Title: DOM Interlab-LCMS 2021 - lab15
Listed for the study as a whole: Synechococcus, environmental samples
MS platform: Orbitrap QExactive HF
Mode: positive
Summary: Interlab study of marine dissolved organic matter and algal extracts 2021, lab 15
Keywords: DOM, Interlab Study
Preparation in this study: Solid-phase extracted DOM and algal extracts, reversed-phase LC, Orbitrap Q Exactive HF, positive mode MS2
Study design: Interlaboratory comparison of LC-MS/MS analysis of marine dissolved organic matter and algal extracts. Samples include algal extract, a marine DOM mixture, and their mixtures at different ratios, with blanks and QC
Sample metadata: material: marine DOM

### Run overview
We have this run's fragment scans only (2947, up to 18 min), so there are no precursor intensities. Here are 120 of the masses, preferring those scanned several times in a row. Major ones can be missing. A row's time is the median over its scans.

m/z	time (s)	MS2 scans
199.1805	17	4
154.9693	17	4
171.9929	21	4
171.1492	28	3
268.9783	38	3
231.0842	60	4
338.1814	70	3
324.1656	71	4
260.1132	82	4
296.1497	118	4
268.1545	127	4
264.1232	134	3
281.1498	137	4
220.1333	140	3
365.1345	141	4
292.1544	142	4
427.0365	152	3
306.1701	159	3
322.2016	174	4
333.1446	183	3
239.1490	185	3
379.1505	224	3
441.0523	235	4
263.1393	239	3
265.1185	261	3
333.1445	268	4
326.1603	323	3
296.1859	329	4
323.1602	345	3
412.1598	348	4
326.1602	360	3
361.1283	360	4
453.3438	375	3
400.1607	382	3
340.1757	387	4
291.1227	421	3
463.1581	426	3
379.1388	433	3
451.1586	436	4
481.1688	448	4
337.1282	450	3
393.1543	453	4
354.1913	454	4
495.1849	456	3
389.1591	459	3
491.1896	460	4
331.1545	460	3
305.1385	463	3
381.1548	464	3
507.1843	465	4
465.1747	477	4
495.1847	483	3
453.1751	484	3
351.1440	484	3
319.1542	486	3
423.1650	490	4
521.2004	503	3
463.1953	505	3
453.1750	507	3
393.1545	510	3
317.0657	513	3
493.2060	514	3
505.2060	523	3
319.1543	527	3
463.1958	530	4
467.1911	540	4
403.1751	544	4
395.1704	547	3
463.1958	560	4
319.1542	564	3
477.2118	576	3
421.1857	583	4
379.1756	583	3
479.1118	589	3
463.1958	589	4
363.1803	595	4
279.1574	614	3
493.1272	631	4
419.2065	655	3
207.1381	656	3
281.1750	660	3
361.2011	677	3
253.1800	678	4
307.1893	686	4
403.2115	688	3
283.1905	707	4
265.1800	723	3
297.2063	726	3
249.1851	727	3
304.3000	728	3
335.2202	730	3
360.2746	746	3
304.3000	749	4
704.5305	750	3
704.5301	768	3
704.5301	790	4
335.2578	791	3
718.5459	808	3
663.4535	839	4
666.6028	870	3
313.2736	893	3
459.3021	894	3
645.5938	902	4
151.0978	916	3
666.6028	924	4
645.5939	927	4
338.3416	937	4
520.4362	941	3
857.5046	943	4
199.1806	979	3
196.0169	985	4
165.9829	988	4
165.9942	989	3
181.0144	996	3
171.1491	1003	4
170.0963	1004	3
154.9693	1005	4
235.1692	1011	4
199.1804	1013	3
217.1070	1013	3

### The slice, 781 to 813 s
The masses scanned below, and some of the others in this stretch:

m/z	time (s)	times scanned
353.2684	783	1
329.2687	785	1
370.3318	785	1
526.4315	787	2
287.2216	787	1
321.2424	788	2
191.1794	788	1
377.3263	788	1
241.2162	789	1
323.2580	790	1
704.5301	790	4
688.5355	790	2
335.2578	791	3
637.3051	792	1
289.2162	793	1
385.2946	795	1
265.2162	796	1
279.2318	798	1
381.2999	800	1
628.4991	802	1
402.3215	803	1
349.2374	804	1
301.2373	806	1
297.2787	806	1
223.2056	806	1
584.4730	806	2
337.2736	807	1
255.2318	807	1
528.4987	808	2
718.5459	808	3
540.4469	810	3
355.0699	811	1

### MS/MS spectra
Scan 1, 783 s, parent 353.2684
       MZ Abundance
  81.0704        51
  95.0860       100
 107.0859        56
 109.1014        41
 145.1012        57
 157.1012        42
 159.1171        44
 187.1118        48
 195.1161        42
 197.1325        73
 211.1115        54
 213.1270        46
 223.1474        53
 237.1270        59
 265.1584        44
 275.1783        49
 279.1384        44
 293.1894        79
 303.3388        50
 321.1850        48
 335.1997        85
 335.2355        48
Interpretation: Tentative composition C21H37O4+.

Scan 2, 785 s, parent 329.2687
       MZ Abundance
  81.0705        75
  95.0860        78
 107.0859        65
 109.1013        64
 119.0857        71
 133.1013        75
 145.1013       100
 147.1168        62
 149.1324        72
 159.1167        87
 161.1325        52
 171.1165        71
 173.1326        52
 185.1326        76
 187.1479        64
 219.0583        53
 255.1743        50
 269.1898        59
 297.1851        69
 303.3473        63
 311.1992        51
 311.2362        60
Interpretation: Tentative composition C19H37O4+. Estimated probability 0.81.
Annotated peaks: m/z 81.0705 C6H9+; m/z 95.0860 C7H11+; m/z 107.0859 C8H11+; m/z 109.1013 C8H13+; m/z 119.0857 C9H11+; m/z 133.1013 C10H13+; m/z 145.1013 C11H13+; m/z 147.1168 C11H15+; m/z 149.1324 C11H17+; m/z 159.1167 C12H15+; m/z 161.1325 C12H17+; m/z 171.1165 C13H15+; m/z 173.1326 C13H17+

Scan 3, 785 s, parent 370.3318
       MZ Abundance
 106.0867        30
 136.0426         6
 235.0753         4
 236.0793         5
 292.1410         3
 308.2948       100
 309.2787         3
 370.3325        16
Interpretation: Probably FA 18:1 amide of 2-(2-aminoethoxy)ethanol, C22H43NO3, as [M+H]+. Estimated probability 0.75.
Annotated peaks: m/z 106.0867 C4H12NO2+; m/z 308.2948 C20H38NO+ (C2H6O2 lost); m/z 370.3325 precursor

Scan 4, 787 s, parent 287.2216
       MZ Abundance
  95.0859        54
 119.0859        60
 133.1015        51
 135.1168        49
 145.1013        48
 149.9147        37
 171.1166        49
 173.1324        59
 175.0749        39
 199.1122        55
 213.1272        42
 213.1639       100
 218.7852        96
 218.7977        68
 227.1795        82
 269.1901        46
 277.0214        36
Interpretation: Tentative composition C16H31O4+.

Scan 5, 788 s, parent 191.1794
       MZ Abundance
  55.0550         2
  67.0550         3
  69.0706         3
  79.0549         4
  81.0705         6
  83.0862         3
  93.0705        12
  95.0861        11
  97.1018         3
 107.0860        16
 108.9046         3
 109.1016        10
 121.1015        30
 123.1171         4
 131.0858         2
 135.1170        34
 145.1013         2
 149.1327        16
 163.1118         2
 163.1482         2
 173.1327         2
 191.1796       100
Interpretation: The ion is C14H23+. Estimated probability 1.00.
Annotated peaks: m/z 55.0550 C4H7+; m/z 67.0550 C5H7+; m/z 69.0706 C5H9+; m/z 79.0549 C6H7+; m/z 81.0705 C6H9+; m/z 83.0862 C6H11+; m/z 93.0705 C7H9+ (C7H14 lost); m/z 95.0861 C7H11+ (C7H12 lost); m/z 97.1018 C7H13+ (C7H10 lost); m/z 107.0860 C8H11+ (C6H12 lost); m/z 109.1016 C8H13+ (C6H10 lost); m/z 121.1015 C9H13+ (C5H10 lost); m/z 123.1171 C9H15+ (C5H8 lost); m/z 135.1170 C10H15+ (C4H8 lost); m/z 149.1327 C11H17+ (C3H6 lost); m/z 163.1482 C12H19+ (C2H4 lost); m/z 191.1796 precursor

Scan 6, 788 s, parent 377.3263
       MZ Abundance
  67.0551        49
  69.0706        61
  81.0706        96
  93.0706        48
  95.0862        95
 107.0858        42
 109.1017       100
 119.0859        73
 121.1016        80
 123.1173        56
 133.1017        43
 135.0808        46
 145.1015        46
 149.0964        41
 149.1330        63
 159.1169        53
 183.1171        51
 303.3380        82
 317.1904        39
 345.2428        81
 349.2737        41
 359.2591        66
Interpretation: Tentative composition C21H45O5+. Estimated probability 0.56.
Annotated peaks: m/z 67.0551 C5H7+; m/z 69.0706 C5H9+; m/z 81.0706 C6H9+; m/z 93.0706 C7H9+; m/z 95.0862 C7H11+; m/z 107.0858 C8H11+; m/z 109.1017 C8H13+; m/z 119.0859 C9H11+; m/z 121.1016 C9H13+; m/z 123.1173 C9H15+; m/z 133.1017 C10H13+; m/z 135.0808 C9H11O+; m/z 145.1015 C11H13+; m/z 149.0964 C10H13O+; m/z 149.1330 C11H17+; m/z 159.1169 C12H15+

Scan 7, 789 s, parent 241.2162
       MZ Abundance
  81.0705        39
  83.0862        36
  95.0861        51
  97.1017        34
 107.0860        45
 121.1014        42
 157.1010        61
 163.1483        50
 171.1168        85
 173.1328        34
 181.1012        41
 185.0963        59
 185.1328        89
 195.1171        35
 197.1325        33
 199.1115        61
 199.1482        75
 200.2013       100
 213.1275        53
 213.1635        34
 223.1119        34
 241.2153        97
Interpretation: Tentative composition C15H29O2+.

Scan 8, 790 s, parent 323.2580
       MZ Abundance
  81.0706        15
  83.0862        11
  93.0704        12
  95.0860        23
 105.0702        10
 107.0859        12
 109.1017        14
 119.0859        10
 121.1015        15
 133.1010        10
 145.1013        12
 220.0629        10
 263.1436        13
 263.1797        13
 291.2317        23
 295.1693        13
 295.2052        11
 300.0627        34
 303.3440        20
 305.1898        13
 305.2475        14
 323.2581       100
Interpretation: The ion is C20H35O3+.

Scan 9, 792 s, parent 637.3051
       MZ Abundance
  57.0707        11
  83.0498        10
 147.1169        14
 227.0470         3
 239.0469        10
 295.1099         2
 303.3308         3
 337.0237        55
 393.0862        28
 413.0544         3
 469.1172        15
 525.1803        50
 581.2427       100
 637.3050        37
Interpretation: [M+H]+ of C33H50O8P2; best candidate, uncertain: CC(C)(C)c1ccc(OP2(=O)OCC3(CO2)COP(=O)(Oc2ccc(C(C)(C)C)cc2C(C)(C)C)OC3)c(C(C)(C)C)c1. Estimated probability 0.65.
Possible structures for C33H50O8P2 [M+H]+ (probability): CC(C)(C)c1ccc(OP2(=O)OCC3(CO2)COP(=O)(Oc2ccc(C(C)(C)C)cc2C(C)(C)C)OC3)c(C(C)(C)C)c1 0.65; something else 0.35
Annotated peaks: m/z 57.0707 C4H9+; m/z 83.0498 C5H7O+; m/z 147.1169 C11H15+; m/z 239.0469 C11H12O4P+; m/z 337.0237 C11H15O8P2+; m/z 393.0862 C15H23O8P2+; m/z 525.1803 C25H35O8P2+; m/z 581.2427 C29H43O8P2+ (C4H8 lost); m/z 637.3050 precursor

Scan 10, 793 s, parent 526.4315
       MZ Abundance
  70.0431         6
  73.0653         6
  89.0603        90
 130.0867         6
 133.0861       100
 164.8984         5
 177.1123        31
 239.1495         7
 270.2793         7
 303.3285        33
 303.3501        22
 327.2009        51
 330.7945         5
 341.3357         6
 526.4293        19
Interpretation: Ion C27H60NO8+, likely [M+NH4]+ of C27H56O8; structure open. Estimated probability 0.95.
Possible structures for C27H56O8 [M+NH4]+ (probability): CCCCCCCCCCCCCOCCOCCOCCOCCOCCOCCOCCO 0.19; CCCCCCCCCCCC(C)OCCOCCOCCOCCOCCOCCOCCO (in silico) 0.10; something else 0.71
Annotated peaks: m/z 73.0653 C4H9O+; m/z 239.1495 C10H23O6+; m/z 270.2793 C17H36NO+; m/z 526.4293 precursor

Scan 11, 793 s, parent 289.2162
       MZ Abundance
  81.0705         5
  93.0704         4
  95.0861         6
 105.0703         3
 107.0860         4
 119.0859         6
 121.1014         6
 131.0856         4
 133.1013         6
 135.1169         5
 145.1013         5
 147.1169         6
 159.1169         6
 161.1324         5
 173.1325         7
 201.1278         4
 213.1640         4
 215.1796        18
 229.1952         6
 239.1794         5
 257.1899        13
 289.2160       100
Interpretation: The ion is C19H29O2+. Estimated probability 1.00.
Annotated peaks: m/z 81.0705 C6H9+; m/z 93.0704 C7H9+; m/z 95.0861 C7H11+; m/z 105.0703 C8H9+; m/z 107.0860 C8H11+; m/z 119.0859 C9H11+; m/z 121.1014 C9H13+; m/z 131.0856 C10H11+; m/z 133.1013 C10H13+; m/z 135.1169 C10H15+; m/z 145.1013 C11H13+; m/z 147.1169 C11H15+; m/z 159.1169 C12H15+; m/z 161.1324 C12H17+; m/z 173.1325 C13H17+; m/z 201.1278 C14H17O+ (C5H12O lost); m/z 213.1640 C16H21+ (C3H8O2 lost); m/z 215.1796 C16H23+ (C3H6O2 lost); m/z 229.1952 C17H25+ (C2H4O2 lost); m/z 239.1794 C18H23+; m/z 257.1899 C18H25O+ (CH4O lost); m/z 289.2160 precursor

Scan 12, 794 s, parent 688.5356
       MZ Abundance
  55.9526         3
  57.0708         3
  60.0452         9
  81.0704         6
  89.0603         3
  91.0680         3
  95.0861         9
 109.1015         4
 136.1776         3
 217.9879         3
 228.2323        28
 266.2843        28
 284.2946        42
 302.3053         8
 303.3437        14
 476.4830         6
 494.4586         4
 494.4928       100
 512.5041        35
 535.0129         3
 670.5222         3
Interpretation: The ion is C38H74NO9+.

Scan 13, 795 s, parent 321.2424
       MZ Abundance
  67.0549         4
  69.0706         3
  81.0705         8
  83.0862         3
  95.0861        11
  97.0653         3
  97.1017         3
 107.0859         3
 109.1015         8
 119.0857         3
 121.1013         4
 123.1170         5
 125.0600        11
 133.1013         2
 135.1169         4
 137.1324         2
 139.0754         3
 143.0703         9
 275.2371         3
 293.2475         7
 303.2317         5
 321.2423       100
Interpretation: The ion is C20H33O3+. Estimated probability 1.00.
Annotated peaks: m/z 67.0549 C5H7+; m/z 69.0706 C5H9+; m/z 81.0705 C6H9+; m/z 83.0862 C6H11+; m/z 95.0861 C7H11+; m/z 97.0653 C6H9O+; m/z 97.1017 C7H13+; m/z 107.0859 C8H11+; m/z 109.1015 C8H13+; m/z 119.0857 C9H11+; m/z 121.1013 C9H13+; m/z 123.1170 C9H15+; m/z 125.0600 C7H9O2+; m/z 133.1013 C10H13+; m/z 135.1169 C10H15+; m/z 137.1324 C10H17+; m/z 139.0754 C8H11O2+; m/z 143.0703 C7H11O3+; m/z 275.2371 C19H31O+ (CH2O2 lost); m/z 293.2475 C19H33O2+ (CO lost); m/z 321.2423 precursor

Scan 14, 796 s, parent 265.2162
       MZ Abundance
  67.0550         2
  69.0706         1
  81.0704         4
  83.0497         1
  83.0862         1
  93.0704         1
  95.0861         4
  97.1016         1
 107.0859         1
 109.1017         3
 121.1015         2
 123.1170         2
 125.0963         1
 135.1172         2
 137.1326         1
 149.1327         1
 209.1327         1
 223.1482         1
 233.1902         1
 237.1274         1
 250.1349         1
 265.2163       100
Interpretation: The ion is C17H29O2+. Estimated probability 0.99.
Annotated peaks: m/z 67.0550 C5H7+; m/z 69.0706 C5H9+; m/z 81.0704 C6H9+; m/z 83.0497 C5H7O+; m/z 83.0862 C6H11+; m/z 93.0704 C7H9+; m/z 95.0861 C7H11+; m/z 97.1016 C7H13+; m/z 107.0859 C8H11+; m/z 109.1017 C8H13+; m/z 121.1015 C9H13+; m/z 123.1170 C9H15+; m/z 125.0963 C8H13O+; m/z 135.1172 C10H15+; m/z 137.1326 C10H17+; m/z 149.1327 C11H17+; m/z 233.1902 C16H25O+ (CH4O lost); m/z 265.2163 precursor

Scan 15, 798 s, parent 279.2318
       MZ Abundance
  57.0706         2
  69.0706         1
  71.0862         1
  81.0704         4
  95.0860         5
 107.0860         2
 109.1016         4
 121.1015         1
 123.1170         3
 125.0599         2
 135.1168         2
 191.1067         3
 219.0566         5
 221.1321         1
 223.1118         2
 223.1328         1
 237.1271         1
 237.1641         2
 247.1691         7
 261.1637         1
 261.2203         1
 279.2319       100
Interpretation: The ion is C18H31O2+. Estimated probability 1.00.
Annotated peaks: m/z 57.0706 C4H9+; m/z 69.0706 C5H9+; m/z 71.0862 C5H11+; m/z 81.0704 C6H9+; m/z 95.0860 C7H11+; m/z 107.0860 C8H11+; m/z 109.1016 C8H13+; m/z 121.1015 C9H13+; m/z 123.1170 C9H15+; m/z 125.0599 C7H9O2+; m/z 135.1168 C10H15+; m/z 279.2319 precursor

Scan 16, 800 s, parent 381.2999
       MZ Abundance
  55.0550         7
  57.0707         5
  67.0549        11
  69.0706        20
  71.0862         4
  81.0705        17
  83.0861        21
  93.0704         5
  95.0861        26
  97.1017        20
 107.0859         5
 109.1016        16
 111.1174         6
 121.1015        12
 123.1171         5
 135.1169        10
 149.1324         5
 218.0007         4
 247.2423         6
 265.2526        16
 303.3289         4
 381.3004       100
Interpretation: The ion is C23H41O4+. Estimated probability 1.00. Class: Glycerolipids.
Annotated peaks: m/z 55.0550 C4H7+; m/z 57.0707 C4H9+; m/z 67.0549 C5H7+; m/z 69.0706 C5H9+; m/z 71.0862 C5H11+; m/z 81.0705 C6H9+; m/z 83.0861 C6H11+; m/z 93.0704 C7H9+; m/z 95.0861 C7H11+; m/z 97.1017 C7H13+; m/z 107.0859 C8H11+; m/z 109.1016 C8H13+; m/z 111.1174 C8H15+; m/z 121.1015 C9H13+; m/z 123.1171 C9H15+; m/z 135.1169 C10H15+; m/z 149.1324 C11H17+; m/z 247.2423 C18H31+; m/z 265.2526 C18H33O+; m/z 381.3004 precursor

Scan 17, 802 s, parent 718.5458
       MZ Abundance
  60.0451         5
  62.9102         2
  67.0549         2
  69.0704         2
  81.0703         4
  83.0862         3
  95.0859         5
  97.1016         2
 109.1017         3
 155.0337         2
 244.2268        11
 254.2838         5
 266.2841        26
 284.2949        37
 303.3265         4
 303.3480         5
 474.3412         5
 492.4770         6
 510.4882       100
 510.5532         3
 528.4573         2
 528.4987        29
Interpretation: Ion C39H76NO10+, likely [M+H]+ of C39H75NO10; structure open. Estimated probability 0.92. Class: Sphingolipids.
Possible structures for C39H75NO10 [M+H]+ (probability): CCCCCCCCCCCCCCCC(O)C(COC1OC(C(=O)OC)C(O)C(O)C1O)NC(=O)C(O)CCCCCCCCCCCC 0.16; something else 0.84
Annotated peaks: m/z 60.0451 C2H6NO+; m/z 95.0859 C7H11+; m/z 284.2949 C18H38NO+; m/z 510.4882 C32H64NO3+; m/z 528.4987 C32H66NO4+

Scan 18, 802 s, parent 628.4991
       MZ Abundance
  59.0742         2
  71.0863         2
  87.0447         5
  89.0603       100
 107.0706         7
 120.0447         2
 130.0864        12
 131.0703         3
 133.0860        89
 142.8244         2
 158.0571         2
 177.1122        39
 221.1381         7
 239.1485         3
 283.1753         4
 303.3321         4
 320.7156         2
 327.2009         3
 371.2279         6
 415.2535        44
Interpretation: Ion C32H70NO10+, likely [M+NH4]+ of C32H66O10; structure open. Estimated probability 0.92.
Possible structures for C32H66O10 [M+NH4]+ (probability): CCCCCCCCCCCCCCOCCOCCOCCOCCOCCOCCOCCOCCOCCO 0.50; something else 0.50
Annotated peaks: m/z 87.0447 C4H7O2+; m/z 89.0603 C4H9O2+; m/z 107.0706 C4H11O3+; m/z 133.0860 C6H13O3+; m/z 177.1122 C8H17O4+; m/z 371.2279 C16H35O9+

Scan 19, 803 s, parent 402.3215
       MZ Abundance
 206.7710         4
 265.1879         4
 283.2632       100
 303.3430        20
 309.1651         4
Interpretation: Tentative composition C22H44NO5+. Estimated probability 0.75.
Annotated peaks: m/z 283.2632 C18H35O2+

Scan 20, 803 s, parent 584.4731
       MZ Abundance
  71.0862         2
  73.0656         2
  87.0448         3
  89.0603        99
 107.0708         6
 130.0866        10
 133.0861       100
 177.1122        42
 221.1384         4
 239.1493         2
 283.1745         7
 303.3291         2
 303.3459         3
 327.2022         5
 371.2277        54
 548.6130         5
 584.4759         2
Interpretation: [M+NH4]+ of C30H62O9; a weak lead is CCCCCCCCCCCCCCOCCOCCOCCOCCOCCOCCOCCOCCO or something close to it. Estimated probability 0.59.
Annotated peaks: m/z 89.0603 C4H9O2+; m/z 107.0708 C4H11O3+; m/z 133.0861 C6H13O3+; m/z 177.1122 C8H17O4+; m/z 221.1384 C10H21O5+; m/z 327.2022 C14H31O8+; m/z 371.2277 C16H35O9+; m/z 584.4759 precursor

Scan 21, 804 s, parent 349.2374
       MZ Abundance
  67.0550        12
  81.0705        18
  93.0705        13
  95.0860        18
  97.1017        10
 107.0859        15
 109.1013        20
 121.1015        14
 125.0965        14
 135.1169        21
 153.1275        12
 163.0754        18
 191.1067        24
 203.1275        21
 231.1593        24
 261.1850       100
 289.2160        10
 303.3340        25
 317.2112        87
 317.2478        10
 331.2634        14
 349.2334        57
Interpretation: Precursor loses CH4O to 317.2112. Formula candidates: C21H33O4+, score 0.82. If C21H33O4+: fragment formulas: 317.2112 C20H29O3+, 261.1850 C17H25O2+, 231.1593 C12H23O4+, 203.1275 C10H19O4+, 191.1067 C12H15O2+, 163.0754 C10H11O2+, 153.1275 C10H17O+, 135.1169 C10H15+, 125.0965 C8H13O+, 121.1015 C9H13+, 109.1013 C8H13+, 107.0859 C8H11+, 97.1017 C7H13+, 95.0860 C7H11+, 93.0705 C7H9+, 81.0705 C6H9+, 67.0550 C5H7+. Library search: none.

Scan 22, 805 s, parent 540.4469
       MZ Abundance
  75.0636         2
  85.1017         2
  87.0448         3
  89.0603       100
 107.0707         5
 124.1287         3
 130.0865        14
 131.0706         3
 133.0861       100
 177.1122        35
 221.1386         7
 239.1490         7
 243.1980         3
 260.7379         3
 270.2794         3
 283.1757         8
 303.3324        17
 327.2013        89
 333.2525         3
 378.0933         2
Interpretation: [M+NH4]+ of C28H58O8; a weak lead is CCCCCCCCCCCCCCOCCOCCOCCOCCOCCOCCOCCO or something close to it. Estimated probability 0.59.
Annotated peaks: m/z 107.0707 C4H11O3+; m/z 239.1490 C10H23O6+; m/z 283.1757 C12H27O7+; m/z 327.2013 C14H31O8+

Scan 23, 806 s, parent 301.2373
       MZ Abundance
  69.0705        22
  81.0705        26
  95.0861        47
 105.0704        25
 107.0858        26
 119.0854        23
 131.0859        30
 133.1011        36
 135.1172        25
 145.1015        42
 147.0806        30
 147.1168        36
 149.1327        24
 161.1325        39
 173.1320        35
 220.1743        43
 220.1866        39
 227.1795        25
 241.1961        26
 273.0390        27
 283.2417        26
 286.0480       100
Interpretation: Tentative composition C17H33O4+. The call may need more than this one scan.

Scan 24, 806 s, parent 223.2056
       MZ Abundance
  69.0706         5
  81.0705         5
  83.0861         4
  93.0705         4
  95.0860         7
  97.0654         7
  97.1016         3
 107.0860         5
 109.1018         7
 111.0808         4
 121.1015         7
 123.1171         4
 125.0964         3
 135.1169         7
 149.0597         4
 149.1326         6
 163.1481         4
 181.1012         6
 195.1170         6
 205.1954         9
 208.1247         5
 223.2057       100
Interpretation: The ion is C15H27O+. Estimated probability 1.00.
Annotated peaks: m/z 69.0706 C5H9+; m/z 81.0705 C6H9+; m/z 83.0861 C6H11+; m/z 93.0705 C7H9+; m/z 95.0860 C7H11+; m/z 97.0654 C6H9O+; m/z 97.1016 C7H13+; m/z 107.0860 C8H11+; m/z 109.1018 C8H13+; m/z 111.0808 C7H11O+; m/z 121.1015 C9H13+; m/z 123.1171 C9H15+; m/z 125.0964 C8H13O+ (C7H14 lost); m/z 135.1169 C10H15+ (C5H12O lost); m/z 149.1326 C11H17+ (C4H10O lost); m/z 163.1481 C12H19+ (C3H8O lost); m/z 205.1954 C15H25+ (H2O lost); m/z 223.2057 precursor

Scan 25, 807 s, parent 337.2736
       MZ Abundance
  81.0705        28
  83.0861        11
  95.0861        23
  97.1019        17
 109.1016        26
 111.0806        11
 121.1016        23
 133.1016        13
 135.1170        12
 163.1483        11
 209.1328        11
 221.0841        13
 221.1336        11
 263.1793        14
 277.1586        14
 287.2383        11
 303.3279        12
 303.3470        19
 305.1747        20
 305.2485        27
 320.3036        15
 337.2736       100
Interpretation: The ion is C21H37O3+. Estimated probability 0.98.
Annotated peaks: m/z 81.0705 C6H9+; m/z 83.0861 C6H11+; m/z 95.0861 C7H11+; m/z 97.1019 C7H13+; m/z 109.1016 C8H13+; m/z 111.0806 C7H11O+; m/z 121.1016 C9H13+; m/z 133.1016 C10H13+; m/z 135.1170 C10H15+; m/z 163.1483 C12H19+; m/z 287.2383 C20H31O+; m/z 305.2485 C20H33O2+ (CH4O lost); m/z 337.2736 precursor

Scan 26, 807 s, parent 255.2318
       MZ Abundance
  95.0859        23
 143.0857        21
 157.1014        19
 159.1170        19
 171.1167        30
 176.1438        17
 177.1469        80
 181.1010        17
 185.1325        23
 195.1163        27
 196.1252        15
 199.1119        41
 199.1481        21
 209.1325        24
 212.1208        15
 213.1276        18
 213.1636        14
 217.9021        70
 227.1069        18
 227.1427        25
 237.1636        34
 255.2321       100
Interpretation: Fragments with one fitting formula: 95.0859 C7H11+. No confident formula. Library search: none.

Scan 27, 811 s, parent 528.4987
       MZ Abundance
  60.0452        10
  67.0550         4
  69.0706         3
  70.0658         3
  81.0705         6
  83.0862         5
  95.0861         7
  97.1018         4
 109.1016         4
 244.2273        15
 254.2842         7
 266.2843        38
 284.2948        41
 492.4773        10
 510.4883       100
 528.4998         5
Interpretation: The ion is C32H66NO4+. Estimated probability 1.00. Class: Sphingolipids.
Annotated peaks: m/z 60.0452 C2H6NO+; m/z 81.0705 C6H9+; m/z 83.0862 C6H11+; m/z 95.0861 C7H11+; m/z 97.1018 C7H13+; m/z 109.1016 C8H13+; m/z 244.2273 C14H30NO2+; m/z 254.2842 C17H36N+; m/z 266.2843 C18H36N+; m/z 284.2948 C18H38NO+; m/z 510.4883 C32H64NO3+ (H2O lost); m/z 528.4998 precursor

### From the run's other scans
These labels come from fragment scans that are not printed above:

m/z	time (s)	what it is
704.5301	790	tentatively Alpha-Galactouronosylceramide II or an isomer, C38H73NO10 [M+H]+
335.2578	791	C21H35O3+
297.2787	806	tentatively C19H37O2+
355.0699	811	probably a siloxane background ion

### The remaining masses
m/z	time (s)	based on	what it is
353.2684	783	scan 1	tentatively C21H37O4+
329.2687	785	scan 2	tentatively C19H37O4+
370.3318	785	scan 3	likely FA 18:1 amide of 2-(2-aminoethoxy)ethanol, C22H43NO3 [M+H]+, usually a lab contaminant
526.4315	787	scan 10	probably C27H56O8 [M+NH4]+
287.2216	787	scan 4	tentatively C16H31O4+
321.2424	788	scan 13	C20H33O3+
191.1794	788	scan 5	C14H23+
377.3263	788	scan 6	tentatively C21H45O5+
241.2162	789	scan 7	tentatively C15H29O2+
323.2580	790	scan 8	probably C20H35O3+
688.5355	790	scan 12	probably C38H74NO9+
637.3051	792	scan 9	tentatively CC(C)(C)c1ccc(OP2(=O)OCC3(CO2)COP(=O)(Oc2ccc(C(C)(C)C)cc2C(C)(C)C)OC3)c(C(C)(C)C)c1, C33H50O8P2 [M+H]+, usually a lab contaminant
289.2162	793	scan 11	C19H29O2+
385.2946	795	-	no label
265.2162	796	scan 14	C17H29O2+
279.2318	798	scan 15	C18H31O2+
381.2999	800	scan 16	C23H41O4+
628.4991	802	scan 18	probably C32H66O10 [M+NH4]+
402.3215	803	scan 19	tentatively C22H44NO5+
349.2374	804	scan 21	no label
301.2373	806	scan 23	tentatively C17H33O4+
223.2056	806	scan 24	C15H27O+
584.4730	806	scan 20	tentatively CCCCCCCCCCCCCCOCCOCCOCCOCCOCCOCCOCCOCCO or an isomer, C30H62O9 [M+NH4]+, usually a lab contaminant
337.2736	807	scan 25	C21H37O3+
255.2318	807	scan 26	no label
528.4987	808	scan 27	C32H66NO4+
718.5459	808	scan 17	probably C39H75NO10 [M+H]+
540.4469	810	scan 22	tentatively CCCCCCCCCCCCCCOCCOCCOCCOCCOCCOCCOCCO or an isomer, C28H58O8 [M+NH4]+, usually a lab contaminant